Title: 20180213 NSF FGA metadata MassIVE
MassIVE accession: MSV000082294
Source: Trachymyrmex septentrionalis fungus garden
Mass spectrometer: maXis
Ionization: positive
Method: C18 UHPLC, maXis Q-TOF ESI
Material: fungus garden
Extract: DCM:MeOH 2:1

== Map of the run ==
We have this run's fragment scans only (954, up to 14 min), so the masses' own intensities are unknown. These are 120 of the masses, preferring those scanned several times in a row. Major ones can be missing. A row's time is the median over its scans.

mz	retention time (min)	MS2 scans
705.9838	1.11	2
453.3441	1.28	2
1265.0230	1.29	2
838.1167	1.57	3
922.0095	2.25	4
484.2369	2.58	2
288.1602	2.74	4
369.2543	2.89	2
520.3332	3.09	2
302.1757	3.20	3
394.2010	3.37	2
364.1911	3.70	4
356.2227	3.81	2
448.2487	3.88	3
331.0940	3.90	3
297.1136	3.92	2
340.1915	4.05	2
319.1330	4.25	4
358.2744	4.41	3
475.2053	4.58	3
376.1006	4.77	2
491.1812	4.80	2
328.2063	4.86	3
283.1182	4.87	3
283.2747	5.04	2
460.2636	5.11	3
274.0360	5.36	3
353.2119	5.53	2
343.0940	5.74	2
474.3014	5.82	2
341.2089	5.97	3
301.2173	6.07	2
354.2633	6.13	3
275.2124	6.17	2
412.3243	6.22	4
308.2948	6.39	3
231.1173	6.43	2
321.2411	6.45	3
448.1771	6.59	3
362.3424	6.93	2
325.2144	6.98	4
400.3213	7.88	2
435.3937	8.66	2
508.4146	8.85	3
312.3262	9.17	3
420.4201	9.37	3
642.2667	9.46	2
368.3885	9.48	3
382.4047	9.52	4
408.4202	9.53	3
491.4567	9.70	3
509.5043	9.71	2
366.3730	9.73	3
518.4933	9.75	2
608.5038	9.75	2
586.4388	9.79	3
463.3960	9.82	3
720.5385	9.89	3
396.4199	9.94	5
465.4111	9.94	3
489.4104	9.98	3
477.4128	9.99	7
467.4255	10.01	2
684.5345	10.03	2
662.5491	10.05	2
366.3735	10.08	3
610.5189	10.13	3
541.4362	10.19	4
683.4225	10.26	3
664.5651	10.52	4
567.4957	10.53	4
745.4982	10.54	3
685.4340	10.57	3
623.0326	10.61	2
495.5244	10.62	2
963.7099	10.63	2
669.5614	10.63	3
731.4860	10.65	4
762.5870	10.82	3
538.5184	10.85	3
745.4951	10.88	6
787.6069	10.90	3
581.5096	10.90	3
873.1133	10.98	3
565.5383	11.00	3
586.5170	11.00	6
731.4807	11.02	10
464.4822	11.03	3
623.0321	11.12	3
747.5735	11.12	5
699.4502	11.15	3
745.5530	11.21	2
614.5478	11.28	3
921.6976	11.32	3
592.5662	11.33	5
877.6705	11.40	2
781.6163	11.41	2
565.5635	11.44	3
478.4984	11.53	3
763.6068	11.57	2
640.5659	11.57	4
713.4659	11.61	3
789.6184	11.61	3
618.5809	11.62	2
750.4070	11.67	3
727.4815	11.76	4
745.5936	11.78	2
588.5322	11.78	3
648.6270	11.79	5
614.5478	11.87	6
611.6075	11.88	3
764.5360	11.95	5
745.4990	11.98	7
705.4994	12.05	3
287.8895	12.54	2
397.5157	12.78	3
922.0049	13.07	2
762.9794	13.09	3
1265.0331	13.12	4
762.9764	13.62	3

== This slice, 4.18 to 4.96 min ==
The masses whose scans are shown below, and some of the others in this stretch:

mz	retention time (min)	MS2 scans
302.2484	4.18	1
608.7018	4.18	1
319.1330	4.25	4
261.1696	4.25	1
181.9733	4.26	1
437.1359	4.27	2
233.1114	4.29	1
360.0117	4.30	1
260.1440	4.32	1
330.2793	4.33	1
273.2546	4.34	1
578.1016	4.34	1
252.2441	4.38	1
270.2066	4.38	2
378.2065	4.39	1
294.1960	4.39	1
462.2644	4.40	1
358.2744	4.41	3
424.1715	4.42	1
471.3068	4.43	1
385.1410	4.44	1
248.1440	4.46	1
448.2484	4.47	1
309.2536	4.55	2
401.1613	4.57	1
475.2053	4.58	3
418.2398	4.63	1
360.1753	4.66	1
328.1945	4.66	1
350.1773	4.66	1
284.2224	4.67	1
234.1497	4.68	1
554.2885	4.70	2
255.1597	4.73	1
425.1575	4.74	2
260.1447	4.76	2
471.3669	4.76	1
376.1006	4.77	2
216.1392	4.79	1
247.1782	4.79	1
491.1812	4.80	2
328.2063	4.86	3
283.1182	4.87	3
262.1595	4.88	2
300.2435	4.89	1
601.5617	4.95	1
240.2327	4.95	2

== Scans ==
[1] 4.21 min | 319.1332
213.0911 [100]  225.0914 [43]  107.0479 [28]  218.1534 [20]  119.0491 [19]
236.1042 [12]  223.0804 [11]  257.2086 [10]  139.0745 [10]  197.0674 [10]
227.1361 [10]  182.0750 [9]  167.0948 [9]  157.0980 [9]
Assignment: Best ion formula, uncertain: C21H19O3+.
Peak assignments: 225.0914: C15H13O2+ | 213.0911: C14H13O2+ | 139.0745: C8H11O2+ | 119.0491: C8H7O+ | 107.0479: C7H7O+

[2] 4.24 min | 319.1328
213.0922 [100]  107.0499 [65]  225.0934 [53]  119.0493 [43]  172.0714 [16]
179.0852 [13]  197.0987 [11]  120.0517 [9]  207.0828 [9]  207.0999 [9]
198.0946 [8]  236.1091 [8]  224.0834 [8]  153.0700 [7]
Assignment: Best ion formula, uncertain: C21H19O3+.
Peak assignments: 213.0922: C14H13O2+ | 179.0852: C14H11+ | 153.0700: C12H9+ | 119.0493: C8H7O+ | 107.0499: C7H7O+

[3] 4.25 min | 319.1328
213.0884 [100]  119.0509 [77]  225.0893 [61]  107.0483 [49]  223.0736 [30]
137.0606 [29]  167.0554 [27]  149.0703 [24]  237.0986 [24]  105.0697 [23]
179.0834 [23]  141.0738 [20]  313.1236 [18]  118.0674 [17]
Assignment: Fragments with one fitting formula: 105.0697 C8H9+. No confident formula. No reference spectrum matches.

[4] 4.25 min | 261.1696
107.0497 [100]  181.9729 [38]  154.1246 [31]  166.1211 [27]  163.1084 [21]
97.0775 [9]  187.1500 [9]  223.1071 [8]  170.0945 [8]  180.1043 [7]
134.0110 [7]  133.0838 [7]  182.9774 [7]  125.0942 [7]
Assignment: No confident formula. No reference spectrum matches.

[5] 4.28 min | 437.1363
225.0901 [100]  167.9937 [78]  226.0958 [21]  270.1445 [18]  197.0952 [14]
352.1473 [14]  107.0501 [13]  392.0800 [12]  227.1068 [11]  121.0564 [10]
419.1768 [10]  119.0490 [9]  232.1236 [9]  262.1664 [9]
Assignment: Losses from the precursor: C2H7N to 392.0800. Fragments with one fitting formula: 107.0501 C7H7O+. Ranked ion formulas (unconfirmed): C20H25N2O7S+, score 0.16. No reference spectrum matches.

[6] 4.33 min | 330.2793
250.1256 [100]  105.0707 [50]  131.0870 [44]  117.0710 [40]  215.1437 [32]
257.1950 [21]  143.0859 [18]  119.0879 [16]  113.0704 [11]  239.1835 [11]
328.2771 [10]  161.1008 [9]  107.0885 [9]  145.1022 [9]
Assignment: Best ion formula, uncertain: C22H36NO+.

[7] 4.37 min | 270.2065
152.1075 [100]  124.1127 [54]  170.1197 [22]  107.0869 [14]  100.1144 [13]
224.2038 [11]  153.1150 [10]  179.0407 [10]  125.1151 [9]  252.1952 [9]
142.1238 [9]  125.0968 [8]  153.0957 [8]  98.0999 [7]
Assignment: Likely formula C15H27NO3 ([M+H]+, ion C15H28NO3+). A better scan would help confirm this.
Peak assignments: 252.1952: C15H26NO2+ | 152.1075: C9H14NO+ | 125.0968: C8H13O+ | 124.1127: C8H14N+

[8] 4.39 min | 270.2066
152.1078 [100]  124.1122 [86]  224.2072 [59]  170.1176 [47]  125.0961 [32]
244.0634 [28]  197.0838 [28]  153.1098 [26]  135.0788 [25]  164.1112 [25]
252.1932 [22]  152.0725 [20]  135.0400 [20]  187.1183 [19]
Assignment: Likely formula C15H27NO3 ([M+H]+, ion C15H28NO3+).
Peak assignments: 252.1932: C15H26NO2+ | 170.1176: C9H16NO2+ | 152.1078: C9H14NO+ | 135.0788: C9H11O+ | 125.0961: C8H13O+ | 124.1122: C8H14N+

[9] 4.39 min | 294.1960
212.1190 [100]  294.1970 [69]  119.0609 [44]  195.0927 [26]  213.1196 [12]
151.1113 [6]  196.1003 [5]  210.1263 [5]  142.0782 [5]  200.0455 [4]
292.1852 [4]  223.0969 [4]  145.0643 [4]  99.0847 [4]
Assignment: [M+H]+ of C19H23N3, probably 2-cyclohexyl-1,3-diphenylguanidine, c1ccc(NC(=NC2CCCCC2)Nc2ccccc2)cc1.
Possible structures for C19H23N3 [M+H]+ (probability): 2-cyclohexyl-1,3-diphenylguanidine, c1ccc(NC(=NC2CCCCC2)Nc2ccccc2)cc1 (71%) | not listed (29%)
Peak assignments: 294.1970: C19H24N3+ precursor | 212.1190: C13H14N3+ | 210.1263: C15H16N+ | 195.0927: C13H11N2+ | 119.0609: C7H7N2+

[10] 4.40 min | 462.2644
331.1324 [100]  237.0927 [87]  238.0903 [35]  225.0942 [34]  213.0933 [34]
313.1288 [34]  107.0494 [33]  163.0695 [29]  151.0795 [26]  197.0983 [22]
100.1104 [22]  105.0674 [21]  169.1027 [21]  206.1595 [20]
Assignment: No confident formula. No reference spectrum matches.

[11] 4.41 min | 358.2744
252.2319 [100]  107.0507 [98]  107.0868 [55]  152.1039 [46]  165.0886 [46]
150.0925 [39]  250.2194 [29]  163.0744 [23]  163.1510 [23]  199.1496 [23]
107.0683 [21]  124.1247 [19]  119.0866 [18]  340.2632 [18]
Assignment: Best ion formula, uncertain: C23H36NO2+. Some main peaks are unassigned, so the spectrum may be mixed.

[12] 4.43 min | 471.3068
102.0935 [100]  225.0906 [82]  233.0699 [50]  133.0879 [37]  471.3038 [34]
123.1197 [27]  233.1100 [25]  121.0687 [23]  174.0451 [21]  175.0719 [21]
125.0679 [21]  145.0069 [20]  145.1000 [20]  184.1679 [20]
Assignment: Best ion formula, uncertain: C24H43N2O7+. A better scan would help confirm this. Some main peaks are unassigned, so the spectrum may be mixed.

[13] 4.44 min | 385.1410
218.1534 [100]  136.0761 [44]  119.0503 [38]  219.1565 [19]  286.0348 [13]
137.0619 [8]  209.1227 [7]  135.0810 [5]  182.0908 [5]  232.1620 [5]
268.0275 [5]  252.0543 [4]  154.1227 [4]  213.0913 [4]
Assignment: Fragments with one fitting formula: 136.0761 C8H10NO+, 135.0810 C9H11O+. Commonly read as 136.0761 (tyrosine immonium), though other structures fit. No confident formula. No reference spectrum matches.

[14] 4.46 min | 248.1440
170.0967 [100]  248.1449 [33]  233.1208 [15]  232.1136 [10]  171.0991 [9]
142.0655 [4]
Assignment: Best ion formula, uncertain: C18H18N+. A better scan would help confirm this.
Peak assignments: 248.1449: C18H18N+ precursor | 170.0967: C12H12N+ | 142.0655: C10H8N+

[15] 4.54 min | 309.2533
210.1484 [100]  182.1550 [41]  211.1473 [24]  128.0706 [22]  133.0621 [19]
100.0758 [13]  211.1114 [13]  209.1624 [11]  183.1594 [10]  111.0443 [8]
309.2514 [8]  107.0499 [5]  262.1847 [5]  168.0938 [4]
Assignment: Likely formula C18H32N2O2 ([M+H]+, ion C18H33N2O2+).
Possible structures for C18H32N2O2 [M+H]+ (probability): CC=CC(=O)N(CCCC)C(CC)C(=O)NC1CCCCC1 (21%) | not listed (79%)
Peak assignments: 309.2514: C18H33N2O2+ precursor | 210.1484: C12H20NO2+ | 182.1550: C11H20NO+ | 128.0706: C6H10NO2+ | 111.0443: C6H7O2+ | 107.0499: C7H7O+ | 100.0758: C5H10NO+

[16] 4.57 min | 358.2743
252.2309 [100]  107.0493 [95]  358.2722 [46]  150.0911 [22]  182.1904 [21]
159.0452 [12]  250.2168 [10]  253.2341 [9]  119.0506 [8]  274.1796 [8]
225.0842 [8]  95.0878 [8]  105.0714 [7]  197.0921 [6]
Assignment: Best ion formula, uncertain: C23H36NO2+.
Peak assignments: 358.2722: C23H36NO2+ precursor | 274.1796: C17H24NO2+ | 252.2309: C16H30NO+ | 250.2168: C16H28NO+ | 182.1904: C12H24N+ | 150.0911: C9H12NO+ | 107.0493: C7H7O+

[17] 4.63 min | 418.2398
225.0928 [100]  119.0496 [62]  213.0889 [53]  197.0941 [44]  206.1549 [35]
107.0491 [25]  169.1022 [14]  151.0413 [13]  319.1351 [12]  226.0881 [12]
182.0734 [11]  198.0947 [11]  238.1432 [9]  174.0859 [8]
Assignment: Fragments with one fitting formula: 174.0859 C6H12N3O3+. Ranked ion formulas (unconfirmed): C24H36NO3S+, score 0.41. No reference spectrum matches.

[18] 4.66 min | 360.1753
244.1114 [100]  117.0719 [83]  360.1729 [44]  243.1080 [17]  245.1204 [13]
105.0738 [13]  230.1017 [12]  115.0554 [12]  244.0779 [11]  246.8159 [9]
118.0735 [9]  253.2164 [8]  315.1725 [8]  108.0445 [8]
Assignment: No confident formula. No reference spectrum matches.

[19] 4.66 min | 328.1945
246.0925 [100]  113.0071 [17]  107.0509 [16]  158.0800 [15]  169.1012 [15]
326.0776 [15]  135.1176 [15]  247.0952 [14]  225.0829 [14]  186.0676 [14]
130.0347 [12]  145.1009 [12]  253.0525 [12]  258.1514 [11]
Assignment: Fragments with one fitting formula: 135.1176 C10H15+. No confident formula. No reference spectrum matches.

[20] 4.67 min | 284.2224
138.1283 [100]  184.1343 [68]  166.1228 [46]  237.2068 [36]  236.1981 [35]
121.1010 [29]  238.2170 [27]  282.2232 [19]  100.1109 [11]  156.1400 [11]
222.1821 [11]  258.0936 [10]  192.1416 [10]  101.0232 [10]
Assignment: Likely formula C16H29NO3 ([M+H]+, ion C16H30NO3+).
Peak assignments: 238.2170: C15H28NO+ | 184.1343: C10H18NO2+ | 166.1228: C10H16NO+ | 138.1283: C9H16N+ | 121.1010: C9H13+ | 101.0232: C4H5O3+ | 100.1109: C6H14N+

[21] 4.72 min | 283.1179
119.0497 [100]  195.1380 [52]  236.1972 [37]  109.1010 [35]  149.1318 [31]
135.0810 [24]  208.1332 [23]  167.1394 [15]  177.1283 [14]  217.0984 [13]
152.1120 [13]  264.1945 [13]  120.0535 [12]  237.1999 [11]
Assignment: Best ion formula, uncertain: C14H19O6+.
Peak assignments: 195.1380: C12H19O2+ | 177.1283: C12H17O+ | 149.1318: C11H17+ | 135.0810: C9H11O+ | 119.0497: C8H7O+ | 109.1010: C8H13+

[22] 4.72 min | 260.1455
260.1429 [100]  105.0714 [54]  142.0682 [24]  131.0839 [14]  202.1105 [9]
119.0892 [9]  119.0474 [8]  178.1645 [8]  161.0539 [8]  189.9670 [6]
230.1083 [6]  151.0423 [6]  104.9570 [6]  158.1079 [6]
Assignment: No confident formula. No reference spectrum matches.

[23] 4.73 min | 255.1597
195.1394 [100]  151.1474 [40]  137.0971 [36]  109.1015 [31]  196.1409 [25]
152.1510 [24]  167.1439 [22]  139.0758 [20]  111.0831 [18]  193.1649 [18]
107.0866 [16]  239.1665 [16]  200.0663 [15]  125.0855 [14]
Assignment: Best ion formula, uncertain: C14H23O4+.

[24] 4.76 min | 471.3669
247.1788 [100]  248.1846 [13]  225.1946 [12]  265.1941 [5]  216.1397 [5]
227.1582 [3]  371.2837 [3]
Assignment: Tentatively Dicyclohexylurea, O=C(NC1CCCCC1)NC1CCCCC1 (C13H24N2O, [2M+Na]+). Another ion of the same compound would help confirm this.

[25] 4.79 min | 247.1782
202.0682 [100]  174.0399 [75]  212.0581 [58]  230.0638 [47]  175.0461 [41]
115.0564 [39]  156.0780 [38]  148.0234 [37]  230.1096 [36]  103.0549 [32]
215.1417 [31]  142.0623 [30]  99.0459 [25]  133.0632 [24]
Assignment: Elutes with scan 24, and together they fit one molecule, C13H24N2O, as [2M+Na]+ there and [M+Na]+ here. The ion is then C13H24N2NaO+.

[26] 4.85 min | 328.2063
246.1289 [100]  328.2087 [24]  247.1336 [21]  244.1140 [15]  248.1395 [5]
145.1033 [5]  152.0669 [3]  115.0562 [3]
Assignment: Best ion formula, uncertain: C24H26N+.
Peak assignments: 328.2087: C24H26N+ precursor | 246.1289: C18H16N+

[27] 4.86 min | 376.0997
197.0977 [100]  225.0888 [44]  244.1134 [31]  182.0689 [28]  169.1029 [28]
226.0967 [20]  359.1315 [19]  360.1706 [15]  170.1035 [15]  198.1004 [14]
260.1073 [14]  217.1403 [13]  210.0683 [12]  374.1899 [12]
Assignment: No confident formula. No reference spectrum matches.

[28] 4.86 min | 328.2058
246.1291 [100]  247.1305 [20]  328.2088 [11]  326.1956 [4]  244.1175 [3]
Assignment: Best ion formula, uncertain: C24H26N+.
Peak assignments: 328.2088: C24H26N+ precursor | 246.1291: C18H16N+

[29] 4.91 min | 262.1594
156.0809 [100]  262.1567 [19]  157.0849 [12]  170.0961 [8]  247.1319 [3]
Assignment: Ranked ion formulas (unconfirmed): C19H20N+, score 0.95. Top candidate: [M+H]+ of C19H19N. Under C19H20N+: peaks explained: 170.0961 C12H12N+, 156.0809 C11H10N+. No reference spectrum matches.

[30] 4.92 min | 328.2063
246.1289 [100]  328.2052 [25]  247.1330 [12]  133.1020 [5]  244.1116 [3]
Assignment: Best ion formula, uncertain: C24H26N+.
Peak assignments: 328.2052: C24H26N+ precursor | 246.1289: C18H16N+ | 133.1020: C10H13+

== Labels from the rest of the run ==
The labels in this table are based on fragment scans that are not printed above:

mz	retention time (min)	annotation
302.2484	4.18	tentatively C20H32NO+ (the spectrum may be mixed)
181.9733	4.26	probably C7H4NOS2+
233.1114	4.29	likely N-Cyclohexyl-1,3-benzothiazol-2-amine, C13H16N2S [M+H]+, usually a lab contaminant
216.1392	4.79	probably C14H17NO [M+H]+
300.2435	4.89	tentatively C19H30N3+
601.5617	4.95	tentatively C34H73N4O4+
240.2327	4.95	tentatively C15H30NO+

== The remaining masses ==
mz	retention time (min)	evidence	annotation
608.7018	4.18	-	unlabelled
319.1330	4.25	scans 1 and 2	tentatively C21H19O3+
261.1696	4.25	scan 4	unlabelled
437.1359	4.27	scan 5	unlabelled
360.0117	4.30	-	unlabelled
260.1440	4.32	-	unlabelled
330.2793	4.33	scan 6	tentatively C22H36NO+
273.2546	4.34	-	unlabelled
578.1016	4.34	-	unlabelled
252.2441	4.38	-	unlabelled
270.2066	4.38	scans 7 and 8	probably C15H27NO3 [M+H]+
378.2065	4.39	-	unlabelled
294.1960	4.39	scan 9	likely 2-cyclohexyl-1,3-diphenylguanidine, C19H23N3 [M+H]+, usually a lab contaminant
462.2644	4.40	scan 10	unlabelled
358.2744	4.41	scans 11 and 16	tentatively C23H36NO2+ (the spectrum may be mixed)
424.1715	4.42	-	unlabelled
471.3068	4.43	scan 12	tentatively C24H43N2O7+ (the spectrum may be mixed)
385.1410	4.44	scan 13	unlabelled
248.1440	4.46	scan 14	tentatively C18H18N+
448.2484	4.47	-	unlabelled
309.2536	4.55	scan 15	probably C18H32N2O2 [M+H]+
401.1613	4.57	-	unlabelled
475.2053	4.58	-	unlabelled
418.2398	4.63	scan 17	unlabelled
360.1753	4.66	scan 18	unlabelled
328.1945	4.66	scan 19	unlabelled
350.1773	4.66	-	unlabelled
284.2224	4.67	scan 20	probably C16H29NO3 [M+H]+
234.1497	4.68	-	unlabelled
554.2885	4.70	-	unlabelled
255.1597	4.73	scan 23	tentatively C14H23O4+
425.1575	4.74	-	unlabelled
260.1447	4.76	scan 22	unlabelled
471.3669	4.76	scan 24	tentatively Dicyclohexylurea, C13H24N2O [2M+Na]+, usually a lab contaminant
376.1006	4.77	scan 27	unlabelled
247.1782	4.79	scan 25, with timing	probably [M+Na]+ of the molecule that gives 471.3669 (tentatively Dicyclohexylurea), usually a lab contaminant
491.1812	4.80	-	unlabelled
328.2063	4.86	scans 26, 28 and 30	tentatively C24H26N+
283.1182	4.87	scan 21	tentatively C14H19O6+
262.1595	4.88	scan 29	unlabelled

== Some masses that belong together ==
- At 4.76 min, 2 masses probably come from one molecule, tentatively Dicyclohexylurea (C13H24N2O), usually a lab contaminant: 471.3669 [2M+Na]+ and 247.1782 [M+Na]+.